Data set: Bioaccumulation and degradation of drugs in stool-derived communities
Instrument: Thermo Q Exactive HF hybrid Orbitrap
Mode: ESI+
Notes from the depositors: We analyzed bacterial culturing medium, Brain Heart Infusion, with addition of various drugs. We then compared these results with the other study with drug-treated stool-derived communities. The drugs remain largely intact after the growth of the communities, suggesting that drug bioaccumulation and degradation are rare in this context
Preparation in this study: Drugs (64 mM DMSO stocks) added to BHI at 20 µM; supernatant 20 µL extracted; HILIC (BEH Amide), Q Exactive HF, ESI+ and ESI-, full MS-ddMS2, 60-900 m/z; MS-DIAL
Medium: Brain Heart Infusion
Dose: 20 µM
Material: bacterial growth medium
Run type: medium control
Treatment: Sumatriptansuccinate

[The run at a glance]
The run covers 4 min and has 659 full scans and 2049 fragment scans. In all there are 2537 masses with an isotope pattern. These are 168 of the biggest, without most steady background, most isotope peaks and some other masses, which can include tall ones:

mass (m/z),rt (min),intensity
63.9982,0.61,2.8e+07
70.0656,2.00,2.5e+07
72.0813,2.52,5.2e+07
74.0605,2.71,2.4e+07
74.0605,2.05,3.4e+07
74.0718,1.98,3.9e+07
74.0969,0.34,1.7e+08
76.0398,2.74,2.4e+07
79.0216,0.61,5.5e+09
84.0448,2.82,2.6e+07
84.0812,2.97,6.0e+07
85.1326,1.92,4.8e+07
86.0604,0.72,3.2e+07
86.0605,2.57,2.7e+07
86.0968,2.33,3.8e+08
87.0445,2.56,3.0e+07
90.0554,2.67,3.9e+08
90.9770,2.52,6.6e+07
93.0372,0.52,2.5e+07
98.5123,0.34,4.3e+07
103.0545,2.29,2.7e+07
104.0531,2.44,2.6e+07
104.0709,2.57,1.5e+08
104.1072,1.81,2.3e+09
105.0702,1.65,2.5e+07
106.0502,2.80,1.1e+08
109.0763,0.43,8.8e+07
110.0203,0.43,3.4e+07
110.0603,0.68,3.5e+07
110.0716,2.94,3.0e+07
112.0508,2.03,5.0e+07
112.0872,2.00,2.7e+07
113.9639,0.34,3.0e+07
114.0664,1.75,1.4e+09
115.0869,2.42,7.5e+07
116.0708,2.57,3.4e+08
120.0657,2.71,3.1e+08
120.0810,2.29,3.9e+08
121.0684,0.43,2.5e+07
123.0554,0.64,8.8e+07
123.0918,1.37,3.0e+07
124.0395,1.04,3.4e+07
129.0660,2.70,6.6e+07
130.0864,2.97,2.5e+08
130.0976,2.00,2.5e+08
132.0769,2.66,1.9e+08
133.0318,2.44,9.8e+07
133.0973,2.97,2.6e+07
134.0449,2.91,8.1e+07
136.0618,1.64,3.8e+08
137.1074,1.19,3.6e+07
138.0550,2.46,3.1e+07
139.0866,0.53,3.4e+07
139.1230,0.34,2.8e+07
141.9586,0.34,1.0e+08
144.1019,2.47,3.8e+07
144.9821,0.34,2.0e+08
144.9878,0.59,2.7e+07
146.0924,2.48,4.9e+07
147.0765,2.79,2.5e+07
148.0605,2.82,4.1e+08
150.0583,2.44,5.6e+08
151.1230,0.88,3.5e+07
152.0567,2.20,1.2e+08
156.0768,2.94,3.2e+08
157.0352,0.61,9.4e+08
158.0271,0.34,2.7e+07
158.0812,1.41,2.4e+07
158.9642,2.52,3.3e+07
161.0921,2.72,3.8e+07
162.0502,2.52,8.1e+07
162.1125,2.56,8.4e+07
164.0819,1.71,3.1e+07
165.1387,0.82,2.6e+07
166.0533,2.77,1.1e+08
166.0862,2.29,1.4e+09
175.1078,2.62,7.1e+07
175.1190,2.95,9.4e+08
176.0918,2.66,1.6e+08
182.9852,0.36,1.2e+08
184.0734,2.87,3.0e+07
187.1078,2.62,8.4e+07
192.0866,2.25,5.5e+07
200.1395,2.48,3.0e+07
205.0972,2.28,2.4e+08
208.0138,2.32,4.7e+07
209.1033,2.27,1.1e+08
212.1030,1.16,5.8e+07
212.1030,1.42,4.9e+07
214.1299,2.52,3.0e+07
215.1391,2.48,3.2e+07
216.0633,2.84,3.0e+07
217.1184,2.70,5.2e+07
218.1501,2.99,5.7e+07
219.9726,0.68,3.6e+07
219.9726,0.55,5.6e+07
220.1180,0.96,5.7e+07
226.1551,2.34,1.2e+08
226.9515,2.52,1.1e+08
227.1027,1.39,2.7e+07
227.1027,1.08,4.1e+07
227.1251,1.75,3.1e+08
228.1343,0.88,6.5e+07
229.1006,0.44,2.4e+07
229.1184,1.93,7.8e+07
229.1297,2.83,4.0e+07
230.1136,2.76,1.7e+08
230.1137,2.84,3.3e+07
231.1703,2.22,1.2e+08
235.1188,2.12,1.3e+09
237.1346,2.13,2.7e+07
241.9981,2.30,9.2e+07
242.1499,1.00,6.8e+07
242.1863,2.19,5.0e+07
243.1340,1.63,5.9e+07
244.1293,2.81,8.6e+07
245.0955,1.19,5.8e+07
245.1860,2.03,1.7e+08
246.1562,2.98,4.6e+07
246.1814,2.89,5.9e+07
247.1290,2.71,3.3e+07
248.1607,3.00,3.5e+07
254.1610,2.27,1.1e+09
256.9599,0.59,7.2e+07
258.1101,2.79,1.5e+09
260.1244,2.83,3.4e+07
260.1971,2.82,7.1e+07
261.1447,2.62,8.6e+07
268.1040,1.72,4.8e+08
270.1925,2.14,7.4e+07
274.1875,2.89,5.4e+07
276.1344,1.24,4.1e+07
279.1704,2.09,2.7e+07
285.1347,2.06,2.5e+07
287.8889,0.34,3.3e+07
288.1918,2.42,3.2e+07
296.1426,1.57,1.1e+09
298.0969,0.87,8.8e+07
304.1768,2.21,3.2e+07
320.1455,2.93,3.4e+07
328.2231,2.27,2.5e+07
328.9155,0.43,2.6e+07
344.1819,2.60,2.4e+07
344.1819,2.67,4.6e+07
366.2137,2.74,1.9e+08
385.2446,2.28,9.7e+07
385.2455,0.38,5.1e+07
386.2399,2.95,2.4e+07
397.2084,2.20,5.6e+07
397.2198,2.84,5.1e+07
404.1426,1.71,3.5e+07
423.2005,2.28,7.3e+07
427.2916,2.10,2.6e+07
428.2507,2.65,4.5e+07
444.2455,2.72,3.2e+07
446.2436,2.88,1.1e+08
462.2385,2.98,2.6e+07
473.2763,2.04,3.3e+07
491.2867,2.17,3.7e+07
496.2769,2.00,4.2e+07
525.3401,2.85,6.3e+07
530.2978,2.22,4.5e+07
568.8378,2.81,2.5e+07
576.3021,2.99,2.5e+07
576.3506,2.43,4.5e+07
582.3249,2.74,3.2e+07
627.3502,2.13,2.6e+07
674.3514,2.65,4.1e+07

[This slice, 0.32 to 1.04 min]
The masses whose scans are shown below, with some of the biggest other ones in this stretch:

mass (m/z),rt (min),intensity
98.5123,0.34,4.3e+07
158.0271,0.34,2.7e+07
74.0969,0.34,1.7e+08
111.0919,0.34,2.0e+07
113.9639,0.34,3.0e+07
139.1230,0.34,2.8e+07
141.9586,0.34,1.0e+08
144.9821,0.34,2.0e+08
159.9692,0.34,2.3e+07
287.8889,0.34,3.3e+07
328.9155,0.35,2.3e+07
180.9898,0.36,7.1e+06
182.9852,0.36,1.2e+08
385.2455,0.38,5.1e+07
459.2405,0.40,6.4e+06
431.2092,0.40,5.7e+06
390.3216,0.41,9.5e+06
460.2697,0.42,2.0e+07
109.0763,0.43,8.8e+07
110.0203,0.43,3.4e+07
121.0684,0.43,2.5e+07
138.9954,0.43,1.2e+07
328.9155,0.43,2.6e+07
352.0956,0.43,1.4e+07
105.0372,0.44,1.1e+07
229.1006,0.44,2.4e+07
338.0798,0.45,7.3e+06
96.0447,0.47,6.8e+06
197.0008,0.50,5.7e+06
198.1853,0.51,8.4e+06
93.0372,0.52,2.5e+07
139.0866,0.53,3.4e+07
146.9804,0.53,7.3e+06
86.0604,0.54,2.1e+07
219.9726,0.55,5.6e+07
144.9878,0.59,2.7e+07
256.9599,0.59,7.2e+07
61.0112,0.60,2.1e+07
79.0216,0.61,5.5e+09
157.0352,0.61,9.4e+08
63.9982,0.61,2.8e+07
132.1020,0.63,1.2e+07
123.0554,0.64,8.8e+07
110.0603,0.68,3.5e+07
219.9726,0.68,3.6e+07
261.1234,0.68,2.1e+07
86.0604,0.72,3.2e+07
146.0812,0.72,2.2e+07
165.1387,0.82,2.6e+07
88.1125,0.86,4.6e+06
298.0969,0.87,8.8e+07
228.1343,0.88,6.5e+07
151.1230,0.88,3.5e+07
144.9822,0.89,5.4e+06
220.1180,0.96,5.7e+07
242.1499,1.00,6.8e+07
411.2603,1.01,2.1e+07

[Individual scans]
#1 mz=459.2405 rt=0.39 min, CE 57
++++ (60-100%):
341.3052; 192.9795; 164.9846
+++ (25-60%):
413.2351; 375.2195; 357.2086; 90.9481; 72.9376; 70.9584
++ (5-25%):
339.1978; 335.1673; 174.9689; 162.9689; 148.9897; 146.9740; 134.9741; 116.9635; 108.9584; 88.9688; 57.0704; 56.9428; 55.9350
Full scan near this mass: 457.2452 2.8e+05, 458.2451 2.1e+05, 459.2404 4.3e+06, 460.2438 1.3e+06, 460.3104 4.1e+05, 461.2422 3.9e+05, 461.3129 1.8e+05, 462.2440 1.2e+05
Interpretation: Mass differences fit CH2O2 to 413.2351. Fragments with one fitting formula: 57.0704 C4H9+. No confident formula. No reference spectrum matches.

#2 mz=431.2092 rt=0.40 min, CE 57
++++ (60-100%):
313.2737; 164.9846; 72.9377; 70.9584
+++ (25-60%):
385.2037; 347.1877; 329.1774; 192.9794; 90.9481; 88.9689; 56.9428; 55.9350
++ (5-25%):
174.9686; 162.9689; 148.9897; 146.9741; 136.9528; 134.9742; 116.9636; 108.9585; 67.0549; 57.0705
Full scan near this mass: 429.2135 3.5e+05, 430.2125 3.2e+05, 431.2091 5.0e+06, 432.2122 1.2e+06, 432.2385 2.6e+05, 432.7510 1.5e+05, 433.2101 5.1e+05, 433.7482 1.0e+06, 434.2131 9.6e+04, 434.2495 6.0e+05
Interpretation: Mass differences fit CH2O2 to 385.2037. Fragments with one fitting formula: 67.0549 C5H7+, 57.0705 C4H9+. No confident formula. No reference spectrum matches.

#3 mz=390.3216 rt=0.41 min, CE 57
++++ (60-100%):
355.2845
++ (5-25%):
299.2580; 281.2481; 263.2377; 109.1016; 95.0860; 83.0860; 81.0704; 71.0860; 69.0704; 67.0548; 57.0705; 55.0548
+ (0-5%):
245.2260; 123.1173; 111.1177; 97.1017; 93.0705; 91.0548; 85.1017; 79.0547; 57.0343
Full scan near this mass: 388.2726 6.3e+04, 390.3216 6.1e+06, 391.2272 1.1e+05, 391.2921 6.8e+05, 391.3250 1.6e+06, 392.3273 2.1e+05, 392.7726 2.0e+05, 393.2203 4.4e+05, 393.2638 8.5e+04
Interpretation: Tentatively the lipid MG 18:1;O (C21H40O5, [M+NH4]+). Confidence 0.69.
Peaks: 55.0548: C4H7+; 57.0705: C4H9+; 67.0548: C5H7+; 69.0704: C5H9+; 71.0860: C5H11+; 79.0547: C6H7+; 81.0704: C6H9+; 83.0860: C6H11+; 95.0860: C7H11+; 97.1017: C7H13+; 109.1016: C8H13+; 263.2377: C18H31O+; 281.2481: C18H33O2+; 299.2580: C18H35O3+ loss of C3H9NO2; 355.2845: C21H39O4+ loss of H2O + NH3

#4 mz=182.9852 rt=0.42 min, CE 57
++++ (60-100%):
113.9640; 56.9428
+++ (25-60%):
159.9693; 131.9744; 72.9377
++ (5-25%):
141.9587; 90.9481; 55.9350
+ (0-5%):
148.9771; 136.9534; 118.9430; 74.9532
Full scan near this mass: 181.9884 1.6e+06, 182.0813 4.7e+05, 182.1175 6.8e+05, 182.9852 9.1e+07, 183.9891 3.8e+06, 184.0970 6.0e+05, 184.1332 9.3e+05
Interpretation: Likely inorganic or metal-containing ion. Confidence 0.80.

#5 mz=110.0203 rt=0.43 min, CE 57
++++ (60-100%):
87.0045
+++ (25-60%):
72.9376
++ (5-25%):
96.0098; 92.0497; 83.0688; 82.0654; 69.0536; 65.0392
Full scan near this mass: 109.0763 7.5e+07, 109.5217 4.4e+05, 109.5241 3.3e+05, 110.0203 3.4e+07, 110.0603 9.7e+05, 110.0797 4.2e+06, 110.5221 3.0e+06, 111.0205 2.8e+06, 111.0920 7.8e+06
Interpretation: Likely inorganic or metal-containing ion. This scan alone may not settle the call. Confidence 0.90.

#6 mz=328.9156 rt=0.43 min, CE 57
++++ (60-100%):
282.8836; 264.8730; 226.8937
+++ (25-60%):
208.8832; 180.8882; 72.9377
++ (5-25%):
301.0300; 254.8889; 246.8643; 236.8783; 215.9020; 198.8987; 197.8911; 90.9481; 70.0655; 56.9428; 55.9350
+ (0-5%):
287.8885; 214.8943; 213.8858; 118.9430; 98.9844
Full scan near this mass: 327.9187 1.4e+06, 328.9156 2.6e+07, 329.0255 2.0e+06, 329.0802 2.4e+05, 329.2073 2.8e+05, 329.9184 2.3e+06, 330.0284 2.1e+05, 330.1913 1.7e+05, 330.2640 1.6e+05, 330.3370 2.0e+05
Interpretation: Likely inorganic or metal-containing ion. Confidence 0.80.

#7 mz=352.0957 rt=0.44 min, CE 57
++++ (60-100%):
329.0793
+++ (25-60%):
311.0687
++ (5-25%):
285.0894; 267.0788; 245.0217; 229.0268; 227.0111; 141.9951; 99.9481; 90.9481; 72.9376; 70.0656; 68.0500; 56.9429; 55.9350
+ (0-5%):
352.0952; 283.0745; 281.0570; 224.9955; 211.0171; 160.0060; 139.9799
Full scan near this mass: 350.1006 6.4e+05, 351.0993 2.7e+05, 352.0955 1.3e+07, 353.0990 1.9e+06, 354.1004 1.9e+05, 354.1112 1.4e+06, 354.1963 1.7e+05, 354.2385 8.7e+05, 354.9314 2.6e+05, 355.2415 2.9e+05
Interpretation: Probably not a sample metabolite as such: iron adduct ion, FeC14H22N3O4+. Confidence 0.87.

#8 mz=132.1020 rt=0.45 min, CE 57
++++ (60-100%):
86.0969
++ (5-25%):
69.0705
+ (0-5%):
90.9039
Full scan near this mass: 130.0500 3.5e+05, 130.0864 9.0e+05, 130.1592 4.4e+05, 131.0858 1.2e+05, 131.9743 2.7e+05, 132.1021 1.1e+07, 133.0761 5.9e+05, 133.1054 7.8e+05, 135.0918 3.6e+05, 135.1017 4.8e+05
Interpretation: C6H14NO2+; most likely C6H13NO2 as [M+H]+. No structure assigned. Confidence 0.87.
Peaks: 69.0705: C5H9+ loss of CH5NO2; 86.0969: C5H12N+ loss of CH2O2
Ranked candidates for C6H13NO2 [M+H]+: Leucine, CC(C)CC(N)C(=O)O, p=0.27; Norleucine, CCCCC(N)C(=O)O, p=0.04; Isoleucine, CCC(C)C(N)C(=O)O, p=0.03; none of these, p=0.66

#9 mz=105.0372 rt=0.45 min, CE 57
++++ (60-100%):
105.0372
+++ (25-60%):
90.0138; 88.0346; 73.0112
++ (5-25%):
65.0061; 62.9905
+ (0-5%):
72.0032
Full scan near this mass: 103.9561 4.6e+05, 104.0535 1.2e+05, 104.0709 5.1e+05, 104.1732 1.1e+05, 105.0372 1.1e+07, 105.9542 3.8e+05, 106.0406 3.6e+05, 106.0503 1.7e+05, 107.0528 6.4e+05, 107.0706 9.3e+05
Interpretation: C4H9OS+; most likely C4H8OS as [M+H]+. No structure assigned. Confidence 0.90.
Peaks: 62.9905: CH3OS+ loss of C3H6; 65.0061: CH5OS+ loss of C3H4; 73.0112: C3H5S+ loss of CH4O; 105.0372: C4H9OS+ (precursor)

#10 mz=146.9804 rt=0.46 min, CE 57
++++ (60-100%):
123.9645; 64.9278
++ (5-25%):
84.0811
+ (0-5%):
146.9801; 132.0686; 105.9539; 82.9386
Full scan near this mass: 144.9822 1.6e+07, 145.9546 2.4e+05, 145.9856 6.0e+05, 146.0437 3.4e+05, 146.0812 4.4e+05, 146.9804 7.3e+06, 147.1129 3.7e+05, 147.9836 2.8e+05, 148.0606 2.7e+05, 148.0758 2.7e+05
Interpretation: Likely inorganic or metal-containing ion. Confidence 0.80.

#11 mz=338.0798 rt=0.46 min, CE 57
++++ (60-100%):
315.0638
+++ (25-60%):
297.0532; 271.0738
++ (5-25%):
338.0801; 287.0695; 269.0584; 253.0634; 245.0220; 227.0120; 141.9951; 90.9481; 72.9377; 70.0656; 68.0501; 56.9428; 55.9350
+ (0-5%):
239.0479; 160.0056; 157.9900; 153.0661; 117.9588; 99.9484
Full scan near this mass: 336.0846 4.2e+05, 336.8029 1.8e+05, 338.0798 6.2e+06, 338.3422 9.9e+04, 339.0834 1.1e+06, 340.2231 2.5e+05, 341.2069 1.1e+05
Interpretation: Probably not a sample metabolite as such: iron adduct ion, FeC13H20N3O4+. Confidence 0.77.

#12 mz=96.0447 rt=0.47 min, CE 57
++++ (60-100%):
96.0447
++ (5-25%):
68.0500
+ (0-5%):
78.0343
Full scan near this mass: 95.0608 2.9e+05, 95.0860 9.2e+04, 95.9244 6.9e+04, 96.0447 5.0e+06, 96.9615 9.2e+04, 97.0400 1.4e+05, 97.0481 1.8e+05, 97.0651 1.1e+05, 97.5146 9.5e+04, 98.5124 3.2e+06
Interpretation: [M+H]+ of C5H5NO; best candidate, uncertain: 3-hydroxypyridine, Oc1cccnc1. Confidence 0.52.
Peaks: 68.0500: C4H6N+ loss of CO; 78.0343: C5H4N+ loss of H2O; 96.0447: C5H6NO+ (precursor)
Ranked candidates for C5H5NO [M+H]+: 3-hydroxypyridine, Oc1cccnc1, p=0.52; 4-Pyridinol, O=c1cc[nH]cc1, p=0.10; none of these, p=0.38

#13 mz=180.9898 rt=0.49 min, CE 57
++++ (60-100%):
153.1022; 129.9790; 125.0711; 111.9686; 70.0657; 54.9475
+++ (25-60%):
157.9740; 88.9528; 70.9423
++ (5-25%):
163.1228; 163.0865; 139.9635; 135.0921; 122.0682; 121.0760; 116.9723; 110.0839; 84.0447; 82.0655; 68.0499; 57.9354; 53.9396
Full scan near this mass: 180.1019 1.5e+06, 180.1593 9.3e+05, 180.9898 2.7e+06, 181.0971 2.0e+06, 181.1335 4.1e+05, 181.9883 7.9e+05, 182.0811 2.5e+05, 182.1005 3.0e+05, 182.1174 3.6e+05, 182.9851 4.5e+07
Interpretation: Likely inorganic or metal-containing ion. This scan alone may not settle the call. Confidence 0.78. The spectrum may be mixed.

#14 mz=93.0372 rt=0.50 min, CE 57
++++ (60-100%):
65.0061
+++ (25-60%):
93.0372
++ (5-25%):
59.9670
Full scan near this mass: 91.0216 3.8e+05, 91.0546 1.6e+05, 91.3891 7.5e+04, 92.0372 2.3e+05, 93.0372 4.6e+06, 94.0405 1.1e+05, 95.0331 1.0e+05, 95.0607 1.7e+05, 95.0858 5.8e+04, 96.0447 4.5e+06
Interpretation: [M+H]+ of C3H8OS; best candidate, uncertain: 1-methylsulfinylethane, CCS(C)=O. Confidence 0.51.
Peaks: 65.0061: CH5OS+ loss of C2H4; 93.0372: C3H9OS+ (precursor)
Ranked candidates for C3H8OS [M+H]+: 1-methylsulfinylethane, CCS(C)=O, p=0.51; none of these, p=0.49

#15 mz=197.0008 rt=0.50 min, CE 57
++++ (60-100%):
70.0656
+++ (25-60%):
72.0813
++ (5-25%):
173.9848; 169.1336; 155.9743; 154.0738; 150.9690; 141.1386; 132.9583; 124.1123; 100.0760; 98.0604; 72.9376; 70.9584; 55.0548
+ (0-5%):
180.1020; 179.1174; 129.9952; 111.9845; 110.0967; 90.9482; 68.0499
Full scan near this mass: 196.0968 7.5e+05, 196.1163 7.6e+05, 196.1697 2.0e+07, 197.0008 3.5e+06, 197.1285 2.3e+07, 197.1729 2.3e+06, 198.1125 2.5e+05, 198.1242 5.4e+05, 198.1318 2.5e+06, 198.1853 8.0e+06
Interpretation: No confident formula. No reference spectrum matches. The spectrum may be mixed.

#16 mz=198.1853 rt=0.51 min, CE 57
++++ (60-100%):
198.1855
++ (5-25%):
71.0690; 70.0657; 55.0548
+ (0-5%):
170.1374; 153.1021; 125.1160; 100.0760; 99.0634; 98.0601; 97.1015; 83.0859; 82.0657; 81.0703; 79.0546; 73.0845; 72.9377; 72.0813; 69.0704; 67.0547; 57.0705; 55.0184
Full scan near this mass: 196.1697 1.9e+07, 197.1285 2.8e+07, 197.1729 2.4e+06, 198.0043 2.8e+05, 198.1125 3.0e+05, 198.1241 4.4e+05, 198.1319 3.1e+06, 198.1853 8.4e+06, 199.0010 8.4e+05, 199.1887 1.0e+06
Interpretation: [M+H]+ of C12H23NO; best candidate, uncertain: Azacyclotridecan-2-one, O=C1CCCCCCCCCCCN1. Confidence 0.59.
Peaks: 55.0184: C3H3O+; 55.0548: C4H7+; 57.0705: C4H9+; 67.0547: C5H7+; 69.0704: C5H9+; 70.0657: C4H8N+; 72.0813: C4H10N+; 79.0546: C6H7+; 81.0703: C6H9+; 82.0657: C5H8N+; 83.0859: C6H11+; 97.1015: C7H13+; 98.0601: C5H8NO+; 100.0760: C5H10NO+ loss of C7H14; 198.1855: C12H24NO+ (precursor)
Ranked candidates: Azacyclotridecan-2-one, O=C1CCCCCCCCCCCN1 as [M+H]+, p=0.59; 5-aminododecanoic acid, CCCCCCCC(N)CCCC(=O)O as [M+H-H2O]+, p=0.03; none of these, p=0.38

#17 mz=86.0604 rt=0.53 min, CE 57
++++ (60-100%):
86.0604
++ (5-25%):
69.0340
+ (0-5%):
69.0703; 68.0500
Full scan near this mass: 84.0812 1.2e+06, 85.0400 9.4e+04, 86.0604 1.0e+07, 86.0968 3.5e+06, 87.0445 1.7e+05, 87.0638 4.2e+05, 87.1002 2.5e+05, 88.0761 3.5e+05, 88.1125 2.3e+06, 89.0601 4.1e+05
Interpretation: [M+H]+ of C4H7NO; a weak lead is 2-Pyrrolidinone, OC1=NCCC1 or something close to it. Confidence 0.67.
Peaks: 68.0500: C4H6N+ loss of H2O; 69.0340: C4H5O+ loss of NH3; 86.0604: C4H8NO+ (precursor)
Ranked candidates: 2-Pyrrolidinone, OC1=NCCC1 as [M+H]+, p=0.44; gamma-Aminobutyric acid, NCCCC(=O)O as [M+H-H2O]+, p=0.05; none of these, p=0.51

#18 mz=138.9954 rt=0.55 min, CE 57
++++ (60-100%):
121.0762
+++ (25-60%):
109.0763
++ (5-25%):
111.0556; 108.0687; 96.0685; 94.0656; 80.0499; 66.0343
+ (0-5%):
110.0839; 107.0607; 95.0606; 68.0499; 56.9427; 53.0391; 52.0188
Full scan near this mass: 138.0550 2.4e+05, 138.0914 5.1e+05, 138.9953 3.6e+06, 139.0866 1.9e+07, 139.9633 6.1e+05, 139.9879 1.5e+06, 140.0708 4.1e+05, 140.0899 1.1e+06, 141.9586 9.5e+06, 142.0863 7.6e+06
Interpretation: No confident formula. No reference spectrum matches. The spectrum may be mixed.

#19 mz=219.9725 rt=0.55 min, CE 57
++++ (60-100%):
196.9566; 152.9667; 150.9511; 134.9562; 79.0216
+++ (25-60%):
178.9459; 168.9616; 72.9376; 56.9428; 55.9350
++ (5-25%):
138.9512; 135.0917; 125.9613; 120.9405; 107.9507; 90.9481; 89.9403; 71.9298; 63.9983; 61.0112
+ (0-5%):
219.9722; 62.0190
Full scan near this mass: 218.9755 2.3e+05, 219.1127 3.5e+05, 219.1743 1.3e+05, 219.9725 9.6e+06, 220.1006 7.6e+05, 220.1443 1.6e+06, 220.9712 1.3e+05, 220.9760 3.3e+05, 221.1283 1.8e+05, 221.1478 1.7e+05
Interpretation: Likely inorganic or metal-containing ion. Confidence 0.80.

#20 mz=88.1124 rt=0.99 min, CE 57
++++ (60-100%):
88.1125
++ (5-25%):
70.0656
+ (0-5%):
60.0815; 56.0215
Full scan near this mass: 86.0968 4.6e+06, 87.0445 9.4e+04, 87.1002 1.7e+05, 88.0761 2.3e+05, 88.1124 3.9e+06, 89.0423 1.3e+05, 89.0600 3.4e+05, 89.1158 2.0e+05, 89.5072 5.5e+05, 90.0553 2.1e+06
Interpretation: Composition C5H14N+; not identified further. This scan alone may not settle the call.

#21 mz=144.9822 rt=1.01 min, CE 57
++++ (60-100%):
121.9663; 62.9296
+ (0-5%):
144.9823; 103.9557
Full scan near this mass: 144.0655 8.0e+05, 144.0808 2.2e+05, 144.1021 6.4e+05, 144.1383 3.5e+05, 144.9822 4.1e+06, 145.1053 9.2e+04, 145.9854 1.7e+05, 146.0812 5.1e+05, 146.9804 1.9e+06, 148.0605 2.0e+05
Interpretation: Likely inorganic or metal-containing ion. Confidence 0.80.

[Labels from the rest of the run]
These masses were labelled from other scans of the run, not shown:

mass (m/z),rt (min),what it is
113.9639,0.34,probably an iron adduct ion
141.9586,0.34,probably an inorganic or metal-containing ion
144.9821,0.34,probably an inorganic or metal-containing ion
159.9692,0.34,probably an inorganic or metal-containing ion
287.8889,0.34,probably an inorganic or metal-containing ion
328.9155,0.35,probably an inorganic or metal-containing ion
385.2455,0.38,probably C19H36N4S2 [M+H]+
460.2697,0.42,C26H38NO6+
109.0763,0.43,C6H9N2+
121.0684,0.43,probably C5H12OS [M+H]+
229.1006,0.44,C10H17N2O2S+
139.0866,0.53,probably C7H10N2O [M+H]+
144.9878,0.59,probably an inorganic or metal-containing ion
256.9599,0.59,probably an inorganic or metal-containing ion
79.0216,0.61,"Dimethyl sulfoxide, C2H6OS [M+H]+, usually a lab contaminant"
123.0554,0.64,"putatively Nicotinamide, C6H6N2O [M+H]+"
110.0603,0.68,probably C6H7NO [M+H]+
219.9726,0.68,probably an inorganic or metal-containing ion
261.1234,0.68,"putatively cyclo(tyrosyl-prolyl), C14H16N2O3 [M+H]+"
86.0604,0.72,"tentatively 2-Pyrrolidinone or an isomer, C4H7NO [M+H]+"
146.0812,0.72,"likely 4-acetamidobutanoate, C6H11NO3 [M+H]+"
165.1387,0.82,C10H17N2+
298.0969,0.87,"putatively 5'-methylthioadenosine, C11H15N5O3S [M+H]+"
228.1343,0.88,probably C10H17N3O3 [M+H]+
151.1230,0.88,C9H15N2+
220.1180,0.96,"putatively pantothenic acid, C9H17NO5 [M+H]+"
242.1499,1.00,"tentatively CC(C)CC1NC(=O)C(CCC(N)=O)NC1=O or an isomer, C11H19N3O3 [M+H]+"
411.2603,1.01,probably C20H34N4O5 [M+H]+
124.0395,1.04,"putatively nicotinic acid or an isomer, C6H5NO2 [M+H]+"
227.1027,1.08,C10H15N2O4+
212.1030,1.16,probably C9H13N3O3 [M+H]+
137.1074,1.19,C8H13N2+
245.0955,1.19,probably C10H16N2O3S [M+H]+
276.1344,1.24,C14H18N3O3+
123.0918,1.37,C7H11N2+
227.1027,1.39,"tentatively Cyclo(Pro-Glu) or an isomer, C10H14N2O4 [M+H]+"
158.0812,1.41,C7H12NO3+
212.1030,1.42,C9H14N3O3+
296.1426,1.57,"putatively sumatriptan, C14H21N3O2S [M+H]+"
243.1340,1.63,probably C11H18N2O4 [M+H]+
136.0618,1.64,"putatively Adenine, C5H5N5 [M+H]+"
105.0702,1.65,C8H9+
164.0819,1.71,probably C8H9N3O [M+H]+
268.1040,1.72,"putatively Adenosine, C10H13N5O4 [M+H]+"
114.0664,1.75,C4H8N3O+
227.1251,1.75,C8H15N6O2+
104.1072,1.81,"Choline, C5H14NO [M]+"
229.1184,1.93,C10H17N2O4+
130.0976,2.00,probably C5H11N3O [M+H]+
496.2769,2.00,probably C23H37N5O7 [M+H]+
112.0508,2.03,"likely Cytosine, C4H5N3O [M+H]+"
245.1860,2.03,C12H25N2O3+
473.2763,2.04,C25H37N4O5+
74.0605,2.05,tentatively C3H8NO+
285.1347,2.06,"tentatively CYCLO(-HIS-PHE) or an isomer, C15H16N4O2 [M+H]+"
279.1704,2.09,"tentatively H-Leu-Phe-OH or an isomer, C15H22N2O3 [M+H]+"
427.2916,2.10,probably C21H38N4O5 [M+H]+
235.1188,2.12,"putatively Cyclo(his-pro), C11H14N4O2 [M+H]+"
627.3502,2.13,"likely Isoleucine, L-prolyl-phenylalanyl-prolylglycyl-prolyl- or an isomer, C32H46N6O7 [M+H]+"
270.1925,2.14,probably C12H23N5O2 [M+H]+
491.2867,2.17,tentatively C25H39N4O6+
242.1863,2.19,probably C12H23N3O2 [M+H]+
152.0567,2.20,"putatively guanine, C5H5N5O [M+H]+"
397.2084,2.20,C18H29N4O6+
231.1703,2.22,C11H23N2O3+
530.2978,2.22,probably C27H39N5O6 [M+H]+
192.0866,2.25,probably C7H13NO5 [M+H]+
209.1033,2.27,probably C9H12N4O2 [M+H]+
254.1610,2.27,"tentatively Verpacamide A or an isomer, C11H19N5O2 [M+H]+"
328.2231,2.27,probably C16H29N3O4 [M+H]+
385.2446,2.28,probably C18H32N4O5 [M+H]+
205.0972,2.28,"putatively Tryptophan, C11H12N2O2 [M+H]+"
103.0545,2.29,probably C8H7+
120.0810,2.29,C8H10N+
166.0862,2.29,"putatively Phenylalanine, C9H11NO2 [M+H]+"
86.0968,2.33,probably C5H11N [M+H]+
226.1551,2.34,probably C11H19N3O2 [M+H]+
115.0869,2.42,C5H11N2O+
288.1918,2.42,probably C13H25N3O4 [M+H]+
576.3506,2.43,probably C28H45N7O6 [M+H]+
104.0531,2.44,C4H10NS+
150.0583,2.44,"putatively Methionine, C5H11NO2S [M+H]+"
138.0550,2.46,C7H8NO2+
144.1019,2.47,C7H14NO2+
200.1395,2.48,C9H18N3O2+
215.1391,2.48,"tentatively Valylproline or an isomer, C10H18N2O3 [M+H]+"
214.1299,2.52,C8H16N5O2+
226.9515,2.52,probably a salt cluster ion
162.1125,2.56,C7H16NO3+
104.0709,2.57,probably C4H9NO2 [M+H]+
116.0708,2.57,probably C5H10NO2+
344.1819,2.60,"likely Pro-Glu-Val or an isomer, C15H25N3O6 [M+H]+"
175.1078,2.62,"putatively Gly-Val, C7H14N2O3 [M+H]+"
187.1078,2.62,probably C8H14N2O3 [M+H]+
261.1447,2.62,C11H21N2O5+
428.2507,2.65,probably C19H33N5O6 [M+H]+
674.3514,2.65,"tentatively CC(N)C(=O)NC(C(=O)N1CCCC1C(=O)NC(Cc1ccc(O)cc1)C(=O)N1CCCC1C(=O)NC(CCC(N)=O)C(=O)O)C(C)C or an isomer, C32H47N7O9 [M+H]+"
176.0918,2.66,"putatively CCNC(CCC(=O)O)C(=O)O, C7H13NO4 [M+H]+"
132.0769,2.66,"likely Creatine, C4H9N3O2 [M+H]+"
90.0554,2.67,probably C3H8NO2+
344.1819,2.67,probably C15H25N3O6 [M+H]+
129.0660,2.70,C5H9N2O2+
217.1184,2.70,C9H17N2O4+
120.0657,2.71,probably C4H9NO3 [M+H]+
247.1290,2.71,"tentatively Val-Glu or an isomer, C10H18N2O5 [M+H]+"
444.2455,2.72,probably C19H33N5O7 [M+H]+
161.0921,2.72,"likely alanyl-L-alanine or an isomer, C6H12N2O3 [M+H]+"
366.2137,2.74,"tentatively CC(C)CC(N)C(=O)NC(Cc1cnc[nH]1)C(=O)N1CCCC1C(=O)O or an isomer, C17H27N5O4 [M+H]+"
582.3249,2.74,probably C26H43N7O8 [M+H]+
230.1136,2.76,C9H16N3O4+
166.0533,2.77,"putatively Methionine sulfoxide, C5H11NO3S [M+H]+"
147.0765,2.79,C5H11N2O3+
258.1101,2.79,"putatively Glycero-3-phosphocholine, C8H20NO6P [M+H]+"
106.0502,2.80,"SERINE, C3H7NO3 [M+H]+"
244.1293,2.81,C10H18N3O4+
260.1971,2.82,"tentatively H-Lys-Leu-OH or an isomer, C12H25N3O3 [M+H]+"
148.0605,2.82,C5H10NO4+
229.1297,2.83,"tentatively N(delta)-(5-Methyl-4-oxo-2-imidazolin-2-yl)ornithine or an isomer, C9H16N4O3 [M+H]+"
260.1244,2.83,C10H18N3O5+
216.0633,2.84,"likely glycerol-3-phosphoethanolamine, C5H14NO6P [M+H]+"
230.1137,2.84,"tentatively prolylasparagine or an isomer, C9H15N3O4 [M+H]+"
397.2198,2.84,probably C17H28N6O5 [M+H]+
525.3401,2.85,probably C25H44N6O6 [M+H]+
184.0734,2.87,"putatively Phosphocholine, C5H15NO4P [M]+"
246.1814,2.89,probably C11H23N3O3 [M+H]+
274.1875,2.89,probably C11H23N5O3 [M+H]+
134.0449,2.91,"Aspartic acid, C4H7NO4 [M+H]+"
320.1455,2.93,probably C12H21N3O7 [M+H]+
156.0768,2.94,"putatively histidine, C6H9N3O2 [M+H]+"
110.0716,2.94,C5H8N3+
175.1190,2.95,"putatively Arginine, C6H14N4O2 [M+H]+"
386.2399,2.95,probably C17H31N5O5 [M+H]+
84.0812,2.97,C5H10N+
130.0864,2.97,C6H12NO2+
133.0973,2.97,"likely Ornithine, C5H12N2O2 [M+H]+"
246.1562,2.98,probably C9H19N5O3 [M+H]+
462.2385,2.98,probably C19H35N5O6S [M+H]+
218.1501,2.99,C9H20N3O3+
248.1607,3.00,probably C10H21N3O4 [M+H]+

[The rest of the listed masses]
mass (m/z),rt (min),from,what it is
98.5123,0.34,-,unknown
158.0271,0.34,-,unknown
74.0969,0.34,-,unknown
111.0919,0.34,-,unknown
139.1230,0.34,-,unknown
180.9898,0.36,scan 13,probably an inorganic or metal-containing ion
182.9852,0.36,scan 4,probably an inorganic or metal-containing ion
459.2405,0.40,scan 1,unknown
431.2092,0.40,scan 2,unknown
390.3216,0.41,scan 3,"tentatively MG 18:1;O, C21H40O5 [M+NH4]+"
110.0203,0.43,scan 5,probably an inorganic or metal-containing ion
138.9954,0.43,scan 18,unknown
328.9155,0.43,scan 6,probably an inorganic or metal-containing ion
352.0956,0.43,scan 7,probably an iron adduct ion
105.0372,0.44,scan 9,probably C4H8OS [M+H]+
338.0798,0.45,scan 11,probably an iron adduct ion
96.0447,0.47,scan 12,"tentatively 3-hydroxypyridine, C5H5NO [M+H]+"
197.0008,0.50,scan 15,unknown
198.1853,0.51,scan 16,"tentatively Azacyclotridecan-2-one, C12H23NO [M+H]+, usually a lab contaminant"
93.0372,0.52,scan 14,"tentatively 1-methylsulfinylethane, C3H8OS [M+H]+"
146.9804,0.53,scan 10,probably an inorganic or metal-containing ion
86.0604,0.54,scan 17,"tentatively 2-Pyrrolidinone or an isomer, C4H7NO [M+H]+"
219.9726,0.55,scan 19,probably an inorganic or metal-containing ion
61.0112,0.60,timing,"probably [M+H-H2O]+ of the molecule that gives 79.0216 (Dimethyl sulfoxide), usually a lab contaminant"
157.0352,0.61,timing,"probably [2M+H]+ of the molecule that gives 79.0216 (Dimethyl sulfoxide), usually a lab contaminant"
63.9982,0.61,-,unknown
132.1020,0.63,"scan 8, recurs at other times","probably C6H13NO2 [M+H]+ (perhaps background, or a peak's tail)"
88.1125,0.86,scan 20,probably C5H14N+
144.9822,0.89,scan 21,probably an inorganic or metal-containing ion
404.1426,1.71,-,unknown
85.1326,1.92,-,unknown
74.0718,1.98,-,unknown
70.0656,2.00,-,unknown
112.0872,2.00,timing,probably [M+H-H2O]+ of the molecule that gives 130.0976 (C5H11N3O)
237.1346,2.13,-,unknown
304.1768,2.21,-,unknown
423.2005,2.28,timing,probably [M+K]+ of the molecule that gives 385.2446 (C18H32N4O5)
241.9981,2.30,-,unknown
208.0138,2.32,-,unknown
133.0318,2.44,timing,probably [M+H-NH3]+ of the molecule that gives 150.0583 (putatively Methionine)
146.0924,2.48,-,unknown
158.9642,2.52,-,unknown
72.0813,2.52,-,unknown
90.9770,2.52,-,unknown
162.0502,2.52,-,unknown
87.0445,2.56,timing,probably [M+H-NH3]+ of the molecule that gives 104.0709 (C4H9NO2)
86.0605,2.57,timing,probably [M+H-H2O]+ of the molecule that gives 104.0709 (C4H9NO2)
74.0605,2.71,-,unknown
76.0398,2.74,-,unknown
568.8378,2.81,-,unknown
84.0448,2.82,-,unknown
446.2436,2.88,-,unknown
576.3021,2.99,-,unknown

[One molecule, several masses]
- At 0.61 min, 3 masses probably come from one molecule, Dimethyl sulfoxide (C2H6OS), usually a lab contaminant: 79.0216 [M+H]+, 61.0112 [M+H-H2O]+ and 157.0352 [2M+H]+.
- At 2.00 min, 2 masses probably come from one molecule, C5H11N3O: 130.0976 [M+H]+ and 112.0872 [M+H-H2O]+.
- At 2.28 min, 2 masses probably come from one molecule, C18H32N4O5: 385.2446 [M+H]+ and 423.2005 [M+K]+.
- At 2.44 min, 2 masses probably come from one molecule, putatively Methionine (C5H11NO2S): 150.0583 [M+H]+ and 133.0318 [M+H-NH3]+.
- At 2.57 min, 3 masses probably come from one molecule, C4H9NO2: 104.0709 [M+H]+, 86.0605 [M+H-H2O]+ and 87.0445 [M+H-NH3]+.